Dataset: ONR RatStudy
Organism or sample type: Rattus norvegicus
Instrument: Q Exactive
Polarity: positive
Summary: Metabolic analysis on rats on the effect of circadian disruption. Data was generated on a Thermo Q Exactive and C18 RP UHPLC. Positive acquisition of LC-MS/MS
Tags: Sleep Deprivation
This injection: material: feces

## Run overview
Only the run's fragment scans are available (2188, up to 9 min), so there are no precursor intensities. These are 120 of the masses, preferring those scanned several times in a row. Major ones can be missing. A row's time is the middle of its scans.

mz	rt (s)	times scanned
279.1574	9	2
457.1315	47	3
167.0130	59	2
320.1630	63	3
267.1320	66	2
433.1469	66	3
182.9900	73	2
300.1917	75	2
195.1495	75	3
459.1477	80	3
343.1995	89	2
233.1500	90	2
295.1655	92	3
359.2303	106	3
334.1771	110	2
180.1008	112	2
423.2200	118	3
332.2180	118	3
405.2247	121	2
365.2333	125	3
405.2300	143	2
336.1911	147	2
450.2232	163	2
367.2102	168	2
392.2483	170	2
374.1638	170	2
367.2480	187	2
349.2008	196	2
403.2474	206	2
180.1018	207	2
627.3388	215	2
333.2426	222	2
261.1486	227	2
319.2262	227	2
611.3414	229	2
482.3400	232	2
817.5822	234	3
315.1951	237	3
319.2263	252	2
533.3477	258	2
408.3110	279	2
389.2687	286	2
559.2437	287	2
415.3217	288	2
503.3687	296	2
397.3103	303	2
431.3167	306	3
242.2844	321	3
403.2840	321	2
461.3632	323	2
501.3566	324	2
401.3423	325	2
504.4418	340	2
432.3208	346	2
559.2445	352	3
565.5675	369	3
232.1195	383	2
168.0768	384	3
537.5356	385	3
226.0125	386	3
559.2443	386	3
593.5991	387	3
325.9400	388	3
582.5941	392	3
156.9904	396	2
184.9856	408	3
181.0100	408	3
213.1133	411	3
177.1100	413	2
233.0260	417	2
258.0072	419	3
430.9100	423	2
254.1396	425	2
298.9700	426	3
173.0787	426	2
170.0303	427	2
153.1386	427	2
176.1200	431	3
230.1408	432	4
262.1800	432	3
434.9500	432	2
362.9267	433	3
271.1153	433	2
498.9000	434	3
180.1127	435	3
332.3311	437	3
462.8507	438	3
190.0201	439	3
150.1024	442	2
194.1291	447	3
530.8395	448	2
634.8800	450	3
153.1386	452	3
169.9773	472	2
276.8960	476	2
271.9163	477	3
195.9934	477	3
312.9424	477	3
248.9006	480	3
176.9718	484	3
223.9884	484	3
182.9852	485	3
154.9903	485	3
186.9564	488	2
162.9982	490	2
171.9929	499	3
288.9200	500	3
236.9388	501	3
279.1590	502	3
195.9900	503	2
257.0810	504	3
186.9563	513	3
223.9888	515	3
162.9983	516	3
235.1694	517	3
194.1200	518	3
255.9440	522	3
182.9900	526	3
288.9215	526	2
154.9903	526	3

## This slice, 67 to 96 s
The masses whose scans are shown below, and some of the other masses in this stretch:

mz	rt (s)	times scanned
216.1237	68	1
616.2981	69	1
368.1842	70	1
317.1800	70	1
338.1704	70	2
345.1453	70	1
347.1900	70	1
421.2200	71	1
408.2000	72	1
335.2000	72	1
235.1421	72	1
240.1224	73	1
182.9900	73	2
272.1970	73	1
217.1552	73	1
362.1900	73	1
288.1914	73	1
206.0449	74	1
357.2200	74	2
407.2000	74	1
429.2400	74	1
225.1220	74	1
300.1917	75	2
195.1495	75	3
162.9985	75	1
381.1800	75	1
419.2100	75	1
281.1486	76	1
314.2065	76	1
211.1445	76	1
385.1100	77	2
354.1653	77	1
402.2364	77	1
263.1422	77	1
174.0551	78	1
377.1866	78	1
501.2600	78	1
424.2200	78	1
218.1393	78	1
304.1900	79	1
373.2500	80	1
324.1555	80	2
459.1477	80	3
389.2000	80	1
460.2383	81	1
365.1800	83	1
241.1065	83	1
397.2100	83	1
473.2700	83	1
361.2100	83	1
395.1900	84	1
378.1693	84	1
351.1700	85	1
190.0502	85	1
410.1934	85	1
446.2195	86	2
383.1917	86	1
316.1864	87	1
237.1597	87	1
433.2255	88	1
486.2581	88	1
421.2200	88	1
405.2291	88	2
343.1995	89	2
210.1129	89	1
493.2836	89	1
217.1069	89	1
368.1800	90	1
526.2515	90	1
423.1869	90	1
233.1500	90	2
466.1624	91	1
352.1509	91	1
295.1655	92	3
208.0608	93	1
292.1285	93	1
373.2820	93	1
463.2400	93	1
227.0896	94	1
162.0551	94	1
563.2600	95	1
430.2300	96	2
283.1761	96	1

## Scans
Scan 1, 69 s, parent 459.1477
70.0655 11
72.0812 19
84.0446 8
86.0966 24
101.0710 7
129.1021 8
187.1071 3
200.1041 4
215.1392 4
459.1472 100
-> By mass alone: 101.0710 C4H9N2O+, 86.0966 C5H12N+, 84.0446 C4H6NO+, 72.0812 C4H10N+, 70.0655 C4H8N+. Candidate ion formulas, none certain: C16H23N6O10+ 0.25.

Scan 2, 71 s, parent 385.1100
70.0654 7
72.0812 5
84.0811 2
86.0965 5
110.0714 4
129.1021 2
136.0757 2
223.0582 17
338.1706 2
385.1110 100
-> Precursor loses C6H10O5 to 223.0582. By mass alone: 86.0965 C5H12N+, 84.0811 C5H10N+, 72.0812 C4H10N+, 70.0654 C4H8N+.

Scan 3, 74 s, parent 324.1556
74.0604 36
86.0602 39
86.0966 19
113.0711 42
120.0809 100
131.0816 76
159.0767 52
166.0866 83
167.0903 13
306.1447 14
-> [M+H]+ of C15H21N3O5; a weak lead is Gly-Thr-Phe, CC(O)C(NC(=O)CN)C(=O)NC(Cc1ccccc1)C(=O)O or something close to it.
Annotated peaks:
74.0604 C3H8NO+
86.0602 C4H8NO+
86.0966 C5H12N+
113.0711 C5H9N2O+
120.0809 C8H10N+
131.0816 C5H11N2O2+
159.0767 C6H11N2O3+
166.0866 C9H12NO2+
306.1447 C15H20N3O4+

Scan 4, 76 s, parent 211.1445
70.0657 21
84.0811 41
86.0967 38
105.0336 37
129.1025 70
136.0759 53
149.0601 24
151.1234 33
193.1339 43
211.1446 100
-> Ion formula probably C11H19N2O2+.
Annotated peaks:
70.0657 C4H8N+
84.0811 C5H10N+
86.0967 C5H12N+
105.0336 C7H5O+
129.1025 C6H13N2O+
136.0759 C8H10NO+
151.1234 C9H15N2+
193.1339 C11H17N2O+
211.1446 precursor

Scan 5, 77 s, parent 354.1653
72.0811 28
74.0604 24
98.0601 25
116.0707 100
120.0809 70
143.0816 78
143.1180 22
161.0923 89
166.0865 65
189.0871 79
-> [M+H]+ of C16H23N3O6; probably Ser-Thr-Phe, CC(O)C(NC(=O)C(N)CO)C(=O)NC(Cc1ccccc1)C(=O)O or a near isomer.
Annotated peaks:
72.0811 C4H10N+
74.0604 C3H8NO+
98.0601 C5H8NO+
116.0707 C5H10NO2+
120.0809 C8H10N+
143.0816 C6H11N2O2+
143.1180 C7H15N2O+
161.0923 C6H13N2O3+
166.0865 C9H12NO2+
189.0871 C7H13N2O4+

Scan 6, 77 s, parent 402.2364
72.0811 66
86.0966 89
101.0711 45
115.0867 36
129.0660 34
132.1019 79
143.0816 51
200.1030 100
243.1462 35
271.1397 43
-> By mass alone: 143.0816 C6H11N2O2+, 129.0660 C5H9N2O2+, 115.0867 C5H11N2O+, 101.0711 C4H9N2O+, 86.0966 C5H12N+, 72.0811 C4H10N+. Candidate ion formulas, none certain: C22H32N3O4+ 0.13; C17H32N5O6+ 0.10.

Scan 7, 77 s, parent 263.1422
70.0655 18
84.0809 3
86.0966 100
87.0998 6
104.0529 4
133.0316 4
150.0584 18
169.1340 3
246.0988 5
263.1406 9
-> [M+H]+ of C11H22N2O3S; probably Leu-met, CSCCC(NC(=O)C(N)CC(C)C)C(=O)O or a near isomer.
Possible structures for C11H22N2O3S [M+H]+ (probability):
Leu-met, CSCCC(NC(=O)C(N)CC(C)C)C(=O)O (0.19)
H-Ile-Met-OH, CCC(C)C(N)C(=O)NC(CCSC)C(=O)O (0.10)
something else (0.71)
Annotated peaks:
70.0655 C4H8N+
86.0966 C5H12N+
104.0529 C4H10NS+
150.0584 C5H12NO2S+
263.1406 precursor

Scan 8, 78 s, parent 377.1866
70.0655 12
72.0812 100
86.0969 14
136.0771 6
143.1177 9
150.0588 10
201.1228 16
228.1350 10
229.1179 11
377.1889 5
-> C15H29N4O5S+; most likely C15H28N4O5S as [M+H]+. No structure assigned.
Annotated peaks:
70.0655 C4H8N+
72.0812 C4H10N+
86.0969 C5H12N+
143.1177 C7H15N2O+
150.0588 C5H12NO2S+
201.1228 C9H17N2O3+
228.1350 C10H18N3O3+
229.1179 C10H17N2O4+
377.1889 precursor

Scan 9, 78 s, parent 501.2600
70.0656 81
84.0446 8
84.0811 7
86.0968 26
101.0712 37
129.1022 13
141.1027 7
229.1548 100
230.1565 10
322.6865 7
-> By mass alone: 141.1027 C7H13N2O+, 101.0712 C4H9N2O+, 86.0968 C5H12N+, 84.0811 C5H10N+, 84.0446 C4H6NO+, 70.0656 C4H8N+.

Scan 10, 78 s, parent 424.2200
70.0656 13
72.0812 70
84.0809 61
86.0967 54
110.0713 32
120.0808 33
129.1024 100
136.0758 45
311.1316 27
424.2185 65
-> By mass alone: 129.1024 C6H13N2O+, 120.0808 C8H10N+, 86.0967 C5H12N+, 84.0809 C5H10N+, 72.0812 C4H10N+, 70.0656 C4H8N+.

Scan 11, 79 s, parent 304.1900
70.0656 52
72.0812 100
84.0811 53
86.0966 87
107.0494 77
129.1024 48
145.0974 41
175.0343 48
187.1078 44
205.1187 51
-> Ion formula probably C18H26NO3+. A better scan would help confirm this.
Annotated peaks:
70.0656 C4H8N+
72.0812 C4H10N+
84.0811 C5H10N+
86.0966 C5H12N+
107.0494 C7H7O+

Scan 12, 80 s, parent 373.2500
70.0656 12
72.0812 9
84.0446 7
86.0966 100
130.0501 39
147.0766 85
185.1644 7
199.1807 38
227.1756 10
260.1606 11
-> By mass alone: 147.0766 C5H11N2O3+, 130.0501 C5H8NO3+, 86.0966 C5H12N+, 84.0446 C4H6NO+, 72.0812 C4H10N+, 70.0656 C4H8N+. Candidate ion formulas, none certain: C22H33N2O3+ 0.09.

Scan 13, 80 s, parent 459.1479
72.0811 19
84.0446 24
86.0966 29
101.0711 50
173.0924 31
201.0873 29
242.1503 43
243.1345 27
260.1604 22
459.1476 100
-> By mass alone: 101.0711 C4H9N2O+, 86.0966 C5H12N+, 84.0446 C4H6NO+, 72.0811 C4H10N+. Candidate ion formulas, none certain: C16H23N6O10+ 0.20.

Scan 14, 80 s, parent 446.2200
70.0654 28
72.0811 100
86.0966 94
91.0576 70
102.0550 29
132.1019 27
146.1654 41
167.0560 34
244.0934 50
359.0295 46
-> By mass alone: 146.1654 C7H20N3+, 102.0550 C4H8NO2+, 86.0966 C5H12N+, 72.0811 C4H10N+, 70.0654 C4H8N+.

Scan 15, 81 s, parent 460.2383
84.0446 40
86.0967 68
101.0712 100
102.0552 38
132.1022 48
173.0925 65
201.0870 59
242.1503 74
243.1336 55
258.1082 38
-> C19H34N5O8+; most likely C19H33N5O8 as [M+H]+. No structure assigned. A better scan would help confirm this.
Annotated peaks:
84.0446 C4H6NO+
86.0967 C5H12N+
101.0712 C4H9N2O+
102.0552 C4H8NO2+
132.1022 C6H14NO2+
173.0925 C7H13N2O3+
201.0870 C8H13N2O4+
242.1503 C11H20N3O3+
243.1336 C11H19N2O4+
258.1082 C10H16N3O5+

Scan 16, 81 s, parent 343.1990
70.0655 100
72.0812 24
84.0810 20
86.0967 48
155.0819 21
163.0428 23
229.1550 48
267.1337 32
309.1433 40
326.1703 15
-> [M+H]+ of C15H26N4O5; a weak lead is Asn-Pro-Ile, CCC(C)C(NC(=O)C1CCCN1C(=O)C(N)CC(N)=O)C(=O)O or something close to it.
Possible structures for C15H26N4O5 [M+H]+ (probability):
Asn-Pro-Ile, CCC(C)C(NC(=O)C1CCCN1C(=O)C(N)CC(N)=O)C(=O)O (0.14)
Asn-Pro-Leu, CC(C)CC(NC(=O)C1CCCN1C(=O)C(N)CC(N)=O)C(=O)O (0.08)
something else (0.78)
Annotated peaks:
70.0655 C4H8N+
72.0812 C4H10N+
84.0810 C5H10N+
86.0967 C5H12N+
155.0819 C7H11N2O2+
229.1550 C11H21N2O3+
267.1337 C13H19N2O4+
326.1703 C15H24N3O5+

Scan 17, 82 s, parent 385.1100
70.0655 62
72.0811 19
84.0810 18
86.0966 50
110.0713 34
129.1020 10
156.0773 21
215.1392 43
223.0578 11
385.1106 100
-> Precursor loses C6H10O5 to 223.0578. By mass alone: 86.0966 C5H12N+, 84.0810 C5H10N+, 72.0811 C4H10N+, 70.0655 C4H8N+.

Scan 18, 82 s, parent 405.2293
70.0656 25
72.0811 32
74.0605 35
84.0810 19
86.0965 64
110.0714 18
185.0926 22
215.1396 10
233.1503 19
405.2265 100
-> Tentatively CCCN1CC=C2C(C#N)(C#N)C(N)=C(C)C(c3ccc(C(=O)OC)cc3)C2(C)C1 (C24H28N4O2, [M+H]+). A better scan would help confirm this.
Possible structures for C24H28N4O2 [M+H]+ (probability):
CCCN1CC=C2C(C#N)(C#N)C(N)=C(C)C(c3ccc(C(=O)OC)cc3)C2(C)C1 (0.54)
something else (0.46)
Annotated peaks:
70.0656 C4H8N+
72.0811 C4H10N+
74.0605 C3H8NO+
84.0810 C5H10N+
86.0965 C5H12N+
110.0714 C5H8N3+
405.2265 precursor

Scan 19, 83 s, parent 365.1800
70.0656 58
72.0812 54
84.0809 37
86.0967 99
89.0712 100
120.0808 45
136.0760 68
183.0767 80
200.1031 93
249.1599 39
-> [M+Na]+ of C15H26N4O5; a weak lead is Asn-Pro-Ile, CCC(C)C(NC(=O)C1CCCN1C(=O)C(N)CC(N)=O)C(=O)O or something close to it. Another ion of the same compound would help confirm this.
Annotated peaks:
70.0656 C4H8N+
72.0812 C4H10N+
84.0809 C5H10N+
86.0967 C5H12N+
89.0712 C3H9N2O+
120.0808 C8H10N+
136.0760 C8H10NO+
183.0767 C8H11N2O3+
200.1031 C8H14N3O3+
249.1599 C14H21N2O2+

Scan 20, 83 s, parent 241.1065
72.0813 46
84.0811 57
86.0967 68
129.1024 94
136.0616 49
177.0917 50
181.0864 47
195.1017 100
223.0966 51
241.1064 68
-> Precursor loses H2O to 223.0966, CH2O2 to 195.1017, C2H4O2 to 181.0864, CH2O2 + H2O to 177.0917. By mass alone: 86.0967 C5H12N+, 84.0811 C5H10N+, 72.0813 C4H10N+.

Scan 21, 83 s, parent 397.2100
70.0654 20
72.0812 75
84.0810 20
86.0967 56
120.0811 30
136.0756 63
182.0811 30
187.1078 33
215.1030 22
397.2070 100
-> By mass alone: 120.0811 C8H10N+, 86.0967 C5H12N+, 84.0810 C5H10N+, 72.0812 C4H10N+, 70.0654 C4H8N+.

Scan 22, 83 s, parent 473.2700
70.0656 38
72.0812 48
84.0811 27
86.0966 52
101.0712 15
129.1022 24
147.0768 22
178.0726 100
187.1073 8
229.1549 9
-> Ion formula probably C20H37N6O7+.
Annotated peaks:
70.0656 C4H8N+
72.0812 C4H10N+
84.0811 C5H10N+
86.0966 C5H12N+
101.0712 C4H9N2O+
129.1022 C6H13N2O+
147.0768 C5H11N2O3+
178.0726 C7H8N5O+
187.1073 C8H15N2O3+
229.1549 C11H21N2O3+

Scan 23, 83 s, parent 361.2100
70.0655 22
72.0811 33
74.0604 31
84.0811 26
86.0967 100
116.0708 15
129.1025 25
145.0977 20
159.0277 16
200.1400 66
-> Ion formula probably C15H29N4O6+. Another ion of the same compound would help confirm this.
Annotated peaks:
70.0655 C4H8N+
72.0811 C4H10N+
74.0604 C3H8NO+
84.0811 C5H10N+
86.0967 C5H12N+
116.0708 C5H10NO2+
129.1025 C6H13N2O+
145.0977 C6H13N2O2+
159.0277 C4H5N3O4+•
200.1400 C9H18N3O2+

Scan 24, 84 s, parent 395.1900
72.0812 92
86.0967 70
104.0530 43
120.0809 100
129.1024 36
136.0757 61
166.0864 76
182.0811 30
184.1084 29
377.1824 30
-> Ion formula probably C18H27N4O6+. A better scan would help confirm this.
Possible structures for C18H26N4O6 [M+H]+ (probability):
Val-Asn-Tyr, CC(C)C(N)C(=O)NC(CC(N)=O)C(=O)NC(Cc1ccc(O)cc1)C(=O)O (0.14)
something else (0.86)
Annotated peaks:
72.0812 C4H10N+
86.0967 C5H12N+
120.0809 C8H10N+
129.1024 C6H13N2O+
136.0757 C8H10NO+
166.0864 C9H12NO2+
182.0811 C9H12NO3+
184.1084 C8H14N3O2+
377.1824 C18H25N4O5+

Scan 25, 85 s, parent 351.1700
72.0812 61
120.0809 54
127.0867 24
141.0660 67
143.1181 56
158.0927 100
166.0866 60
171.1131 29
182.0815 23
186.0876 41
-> By mass alone: 143.1181 C7H15N2O+, 141.0660 C6H9N2O2+, 120.0809 C8H10N+, 72.0812 C4H10N+. Candidate ion formulas, none certain: C13H27N4O5S+ 0.28.

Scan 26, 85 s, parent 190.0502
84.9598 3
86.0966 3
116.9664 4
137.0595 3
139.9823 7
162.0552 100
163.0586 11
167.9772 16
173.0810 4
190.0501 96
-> Likely Kynurenic acid, O=C(O)c1cc(=O)c2ccccc2[nH]1 (C10H7NO3, [M+H]+). Class: Quinolines and derivatives.
Possible structures for C10H7NO3 [M+H]+ (probability):
Kynurenic acid, O=C(O)c1cc(=O)c2ccccc2[nH]1 (0.76)
something else (0.24)
Annotated peaks:
162.0552 C9H8NO2+
190.0501 precursor

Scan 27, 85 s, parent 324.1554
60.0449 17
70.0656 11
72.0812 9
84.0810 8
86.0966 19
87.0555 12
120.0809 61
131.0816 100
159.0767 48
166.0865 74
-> [M+H]+ of C15H21N3O5; probably Ala-Ser-Phe, CC(N)C(=O)NC(CO)C(=O)NC(Cc1ccccc1)C(=O)O or a near isomer. Class: Polypeptides.
Annotated peaks:
60.0449 C2H6NO+
70.0656 C4H8N+
72.0812 C4H10N+
84.0810 C5H10N+
86.0966 C5H12N+
87.0555 C3H7N2O+
120.0809 C8H10N+
131.0816 C5H11N2O2+
159.0767 C6H11N2O3+
166.0865 C9H12NO2+

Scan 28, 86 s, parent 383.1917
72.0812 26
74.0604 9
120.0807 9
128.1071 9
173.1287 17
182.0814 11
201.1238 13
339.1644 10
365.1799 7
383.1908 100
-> Precursor loses H2O to 365.1799. Candidate ion formulas, none certain: C17H27N4O6+ 0.59. Top candidate: [M+H]+ of C17H26N4O6. Assuming C17H27N4O6+: fragments: 201.1238 C9H17N2O3+, 182.0814 C9H12NO3+, 173.1287 C8H17N2O2+, 128.1071 C7H14NO+, 120.0807 C8H10N+, 74.0604 C3H8NO+, 72.0812 C4H10N+.

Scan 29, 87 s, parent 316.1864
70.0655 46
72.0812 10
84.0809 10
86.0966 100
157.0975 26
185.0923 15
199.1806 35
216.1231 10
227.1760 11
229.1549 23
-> C14H26N3O5+; most likely C14H25N3O5 as [M+H]+. No structure assigned. Class: Carboxylic acids and derivatives.
Possible structures for C14H25N3O5 [M+H]+ (probability):
Ser-Ile-Pro, CCC(C)C(NC(=O)C(N)CO)C(=O)N1CCCC1C(=O)O (0.17)
Ser-Leu-Pro, CC(C)CC(NC(=O)C(N)CO)C(=O)N1CCCC1C(=O)O (0.05)
Ile-Ser-Pro, CCC(C)C(N)C(=O)NC(CO)C(=O)N1CCCC1C(=O)O (0.05)
something else (0.73)
Annotated peaks:
70.0655 C4H8N+
72.0812 C4H10N+
84.0809 C5H10N+
86.0966 C5H12N+
157.0975 C7H13N2O2+
185.0923 C8H13N2O3+
199.1806 C11H23N2O+
216.1231 C10H18NO4+
227.1760 C12H23N2O2+
229.1549 C11H21N2O3+

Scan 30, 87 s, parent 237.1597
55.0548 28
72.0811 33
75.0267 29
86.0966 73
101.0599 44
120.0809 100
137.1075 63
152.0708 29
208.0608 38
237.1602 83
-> Ion formula probably C13H21N2O2+.
Annotated peaks:
55.0548 C4H7+
72.0811 C4H10N+
86.0966 C5H12N+
101.0599 C5H9O2+
120.0809 C8H10N+
137.1075 C8H13N2+
152.0708 C8H10NO2+
237.1602 precursor

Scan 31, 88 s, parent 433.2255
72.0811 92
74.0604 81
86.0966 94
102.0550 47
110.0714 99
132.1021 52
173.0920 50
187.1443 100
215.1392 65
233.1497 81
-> By mass alone: 173.0920 C7H13N2O3+, 102.0550 C4H8NO2+, 86.0966 C5H12N+, 74.0604 C3H8NO+, 72.0811 C4H10N+.

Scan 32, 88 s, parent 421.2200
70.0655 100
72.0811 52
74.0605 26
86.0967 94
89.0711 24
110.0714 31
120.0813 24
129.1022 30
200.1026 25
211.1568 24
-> By mass alone: 120.0813 C8H10N+, 89.0711 C3H9N2O+, 86.0967 C5H12N+, 74.0605 C3H8NO+, 72.0811 C4H10N+, 70.0655 C4H8N+. Candidate ion formulas, none certain: C19H29N6O5+ 0.29.

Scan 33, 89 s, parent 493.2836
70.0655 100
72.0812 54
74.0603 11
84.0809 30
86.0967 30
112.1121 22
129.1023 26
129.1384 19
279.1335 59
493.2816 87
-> [M+H]+ of C28H36N4O4; a weak lead is O=C1C2c3cc(ccc3OC2c2ccc(O)cc2)C2CC(O)=NCCCN1CCCCNCCCN2 or something close to it. A better scan would help confirm this.
Possible structures for C28H36N4O4 [M+H]+ (probability):
O=C1C2c3cc(ccc3OC2c2ccc(O)cc2)C2CC(O)=NCCCN1CCCCNCCCN2 (0.30)
O=C1CC2NCCCNCCCCN(CCCN1)C(=O)C=Cc1ccc(O)c(c1)Oc1ccc2cc1 (0.07)
O=C1CC2NCCCNCCCCN(CCCN1)C(=O)C1c3c(cccc32)OC1c1ccc(O)cc1 (0.04)
something else (0.59)
Annotated peaks:
70.0655 C4H8N+
72.0812 C4H10N+
74.0603 C3H8NO+
84.0809 C5H10N+
86.0967 C5H12N+
112.1121 C7H14N+
129.1023 C6H13N2O+
129.1384 C7H17N2+
279.1335 C14H19N2O4+
493.2816 precursor

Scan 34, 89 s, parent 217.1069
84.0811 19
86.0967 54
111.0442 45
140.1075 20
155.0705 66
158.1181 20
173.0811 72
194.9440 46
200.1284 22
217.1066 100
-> By mass alone: 140.1075 C8H14NO+, 86.0967 C5H12N+, 84.0811 C5H10N+.

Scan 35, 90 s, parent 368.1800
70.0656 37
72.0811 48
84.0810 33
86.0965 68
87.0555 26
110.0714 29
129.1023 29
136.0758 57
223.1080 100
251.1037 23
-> C17H26N3O6+; most likely C17H25N3O6 as [M+H]+. No structure assigned.
Annotated peaks:
70.0656 C4H8N+
72.0811 C4H10N+
84.0810 C5H10N+
86.0965 C5H12N+
87.0555 C3H7N2O+
110.0714 C5H8N3+
129.1023 C6H13N2O+
136.0758 C8H10NO+
223.1080 C11H15N2O3+
251.1037 C12H15N2O4+

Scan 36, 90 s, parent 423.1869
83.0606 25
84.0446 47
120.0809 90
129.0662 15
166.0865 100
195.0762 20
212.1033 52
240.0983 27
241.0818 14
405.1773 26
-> C19H27N4O7+; most likely C19H26N4O7 as [M+H]+. No structure assigned.
Possible structures for C19H26N4O7 [M+H]+ (probability):
Gln-Glu-Phe, NC(=O)CCC(N)C(=O)NC(CCC(=O)O)C(=O)NC(Cc1ccccc1)C(=O)O (0.27)
Glu-Gln-Phe, NC(=O)CCC(NC(=O)C(N)CCC(=O)O)C(=O)NC(Cc1ccccc1)C(=O)O (0.10)
something else (0.63)
Annotated peaks:
83.0606 C4H7N2+
84.0446 C4H6NO+
120.0809 C8H10N+
129.0662 C5H9N2O2+
166.0865 C9H12NO2+
195.0762 C9H11N2O3+
212.1033 C9H14N3O3+
240.0983 C10H14N3O4+
241.0818 C10H13N2O5+
405.1773 C19H25N4O6+

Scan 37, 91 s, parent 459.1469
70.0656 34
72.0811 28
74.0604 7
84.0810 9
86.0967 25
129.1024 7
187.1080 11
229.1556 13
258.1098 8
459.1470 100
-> By mass alone: 86.0967 C5H12N+, 84.0810 C5H10N+, 74.0604 C3H8NO+, 72.0811 C4H10N+, 70.0656 C4H8N+. Candidate ion formulas, none certain: C15H27N2O14+ 0.11.

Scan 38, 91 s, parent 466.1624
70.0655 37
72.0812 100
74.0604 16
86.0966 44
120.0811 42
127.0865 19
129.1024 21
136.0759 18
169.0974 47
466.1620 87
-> By mass alone: 136.0759 C8H10NO+, 120.0811 C8H10N+, 86.0966 C5H12N+, 74.0604 C3H8NO+, 72.0812 C4H10N+, 70.0655 C4H8N+.

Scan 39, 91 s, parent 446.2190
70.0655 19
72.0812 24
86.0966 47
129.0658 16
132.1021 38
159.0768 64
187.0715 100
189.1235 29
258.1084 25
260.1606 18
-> By mass alone: 129.0658 C5H9N2O2+, 86.0966 C5H12N+, 72.0812 C4H10N+, 70.0655 C4H8N+.

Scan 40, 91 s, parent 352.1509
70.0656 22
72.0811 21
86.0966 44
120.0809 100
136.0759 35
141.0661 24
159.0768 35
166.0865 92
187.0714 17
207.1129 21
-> [M+H]+ of C16H21N3O6; probably Glu-Gly-Phe, NC(CCC(=O)O)C(=O)NCC(=O)NC(Cc1ccccc1)C(=O)O or a near isomer. Class: Polypeptides.
Annotated peaks:
70.0656 C4H8N+
72.0811 C4H10N+
86.0966 C5H12N+
120.0809 C8H10N+
136.0759 C8H10NO+
141.0661 C6H9N2O2+
159.0768 C6H11N2O3+
166.0865 C9H12NO2+
187.0714 C7H11N2O4+
207.1129 C11H15N2O2+

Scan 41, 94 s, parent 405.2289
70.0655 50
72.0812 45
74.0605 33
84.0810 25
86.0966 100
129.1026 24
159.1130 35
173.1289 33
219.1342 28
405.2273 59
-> Ion formula probably C24H29N4O2+. A better scan would help confirm this.
Possible structures for C24H28N4O2 [M+H]+ (probability):
CCCN1CC=C2C(C#N)(C#N)C(N)=C(C)C(c3ccc(C(=O)OC)cc3)C2(C)C1 (0.31)
something else (0.69)
Annotated peaks:
70.0655 C4H8N+
72.0812 C4H10N+
74.0605 C3H8NO+
84.0810 C5H10N+
86.0966 C5H12N+
129.1026 C6H13N2O+
159.1130 C7H15N2O2+
173.1289 C8H17N2O2+
405.2273 precursor

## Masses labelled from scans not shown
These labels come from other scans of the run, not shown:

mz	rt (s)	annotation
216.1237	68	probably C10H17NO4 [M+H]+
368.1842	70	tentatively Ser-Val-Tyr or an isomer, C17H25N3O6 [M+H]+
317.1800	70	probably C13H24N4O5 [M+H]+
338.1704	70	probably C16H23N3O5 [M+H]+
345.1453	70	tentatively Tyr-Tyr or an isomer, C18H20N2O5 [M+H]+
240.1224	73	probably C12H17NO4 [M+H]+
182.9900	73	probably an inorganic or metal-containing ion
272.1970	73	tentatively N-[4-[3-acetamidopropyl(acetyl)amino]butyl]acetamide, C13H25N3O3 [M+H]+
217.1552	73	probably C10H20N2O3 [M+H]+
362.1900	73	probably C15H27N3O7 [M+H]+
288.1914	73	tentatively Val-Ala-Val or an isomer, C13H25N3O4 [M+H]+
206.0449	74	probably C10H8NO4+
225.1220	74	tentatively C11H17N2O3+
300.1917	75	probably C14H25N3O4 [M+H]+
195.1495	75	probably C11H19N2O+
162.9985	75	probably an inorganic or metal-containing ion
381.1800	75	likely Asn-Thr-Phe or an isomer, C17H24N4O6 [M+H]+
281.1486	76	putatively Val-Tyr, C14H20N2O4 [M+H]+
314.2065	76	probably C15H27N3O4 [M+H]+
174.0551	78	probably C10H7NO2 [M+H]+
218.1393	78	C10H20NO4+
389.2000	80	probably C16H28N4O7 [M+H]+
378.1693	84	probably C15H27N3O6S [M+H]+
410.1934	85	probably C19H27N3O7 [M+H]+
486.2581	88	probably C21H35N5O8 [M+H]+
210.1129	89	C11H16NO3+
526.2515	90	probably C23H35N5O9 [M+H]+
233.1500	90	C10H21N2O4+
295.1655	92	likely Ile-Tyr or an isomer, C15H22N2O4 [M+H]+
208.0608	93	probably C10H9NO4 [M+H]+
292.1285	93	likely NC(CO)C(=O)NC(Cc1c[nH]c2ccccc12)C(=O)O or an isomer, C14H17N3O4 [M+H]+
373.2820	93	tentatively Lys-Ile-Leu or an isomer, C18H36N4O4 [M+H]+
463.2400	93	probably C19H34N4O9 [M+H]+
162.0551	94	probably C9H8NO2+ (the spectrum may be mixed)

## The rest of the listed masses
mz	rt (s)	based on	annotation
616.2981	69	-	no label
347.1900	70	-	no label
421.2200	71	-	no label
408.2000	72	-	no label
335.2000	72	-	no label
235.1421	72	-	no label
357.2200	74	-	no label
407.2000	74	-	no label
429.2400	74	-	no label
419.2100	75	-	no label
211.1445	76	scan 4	tentatively C11H19N2O2+
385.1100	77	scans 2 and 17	no label
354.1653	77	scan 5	likely Ser-Thr-Phe or an isomer, C16H23N3O6 [M+H]+
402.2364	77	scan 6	no label
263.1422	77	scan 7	likely Leu-met or an isomer, C11H22N2O3S [M+H]+
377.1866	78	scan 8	probably C15H28N4O5S [M+H]+
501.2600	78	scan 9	no label
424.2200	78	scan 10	no label
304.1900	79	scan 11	tentatively C18H26NO3+
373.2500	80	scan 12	no label
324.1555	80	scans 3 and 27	likely Ala-Ser-Phe or an isomer, C15H21N3O5 [M+H]+
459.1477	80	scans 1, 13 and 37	no label
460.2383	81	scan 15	probably C19H33N5O8 [M+H]+
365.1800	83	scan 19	tentatively Asn-Pro-Ile or an isomer, C15H26N4O5 [M+Na]+
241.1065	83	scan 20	no label
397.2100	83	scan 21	no label
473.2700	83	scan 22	tentatively C20H37N6O7+
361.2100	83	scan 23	tentatively C15H29N4O6+
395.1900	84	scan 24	tentatively C18H27N4O6+
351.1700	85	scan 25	no label
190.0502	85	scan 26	likely Kynurenic acid, C10H7NO3 [M+H]+
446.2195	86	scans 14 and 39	no label
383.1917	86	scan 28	no label
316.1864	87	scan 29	probably C14H25N3O5 [M+H]+
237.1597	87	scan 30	tentatively C13H21N2O2+
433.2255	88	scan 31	no label
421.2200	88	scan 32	no label
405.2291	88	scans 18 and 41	tentatively CCCN1CC=C2C(C#N)(C#N)C(N)=C(C)C(c3ccc(C(=O)OC)cc3)C2(C)C1, C24H28N4O2 [M+H]+
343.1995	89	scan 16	tentatively Asn-Pro-Ile or an isomer, C15H26N4O5 [M+H]+
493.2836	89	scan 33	tentatively O=C1C2c3cc(ccc3OC2c2ccc(O)cc2)C2CC(O)=NCCCN1CCCCNCCCN2 or an isomer, C28H36N4O4 [M+H]+
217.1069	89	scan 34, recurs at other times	no label (perhaps background, or a peak's tail)
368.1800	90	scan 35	probably C17H25N3O6 [M+H]+
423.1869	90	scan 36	probably C19H26N4O7 [M+H]+
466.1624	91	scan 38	no label
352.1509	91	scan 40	likely Glu-Gly-Phe or an isomer, C16H21N3O6 [M+H]+
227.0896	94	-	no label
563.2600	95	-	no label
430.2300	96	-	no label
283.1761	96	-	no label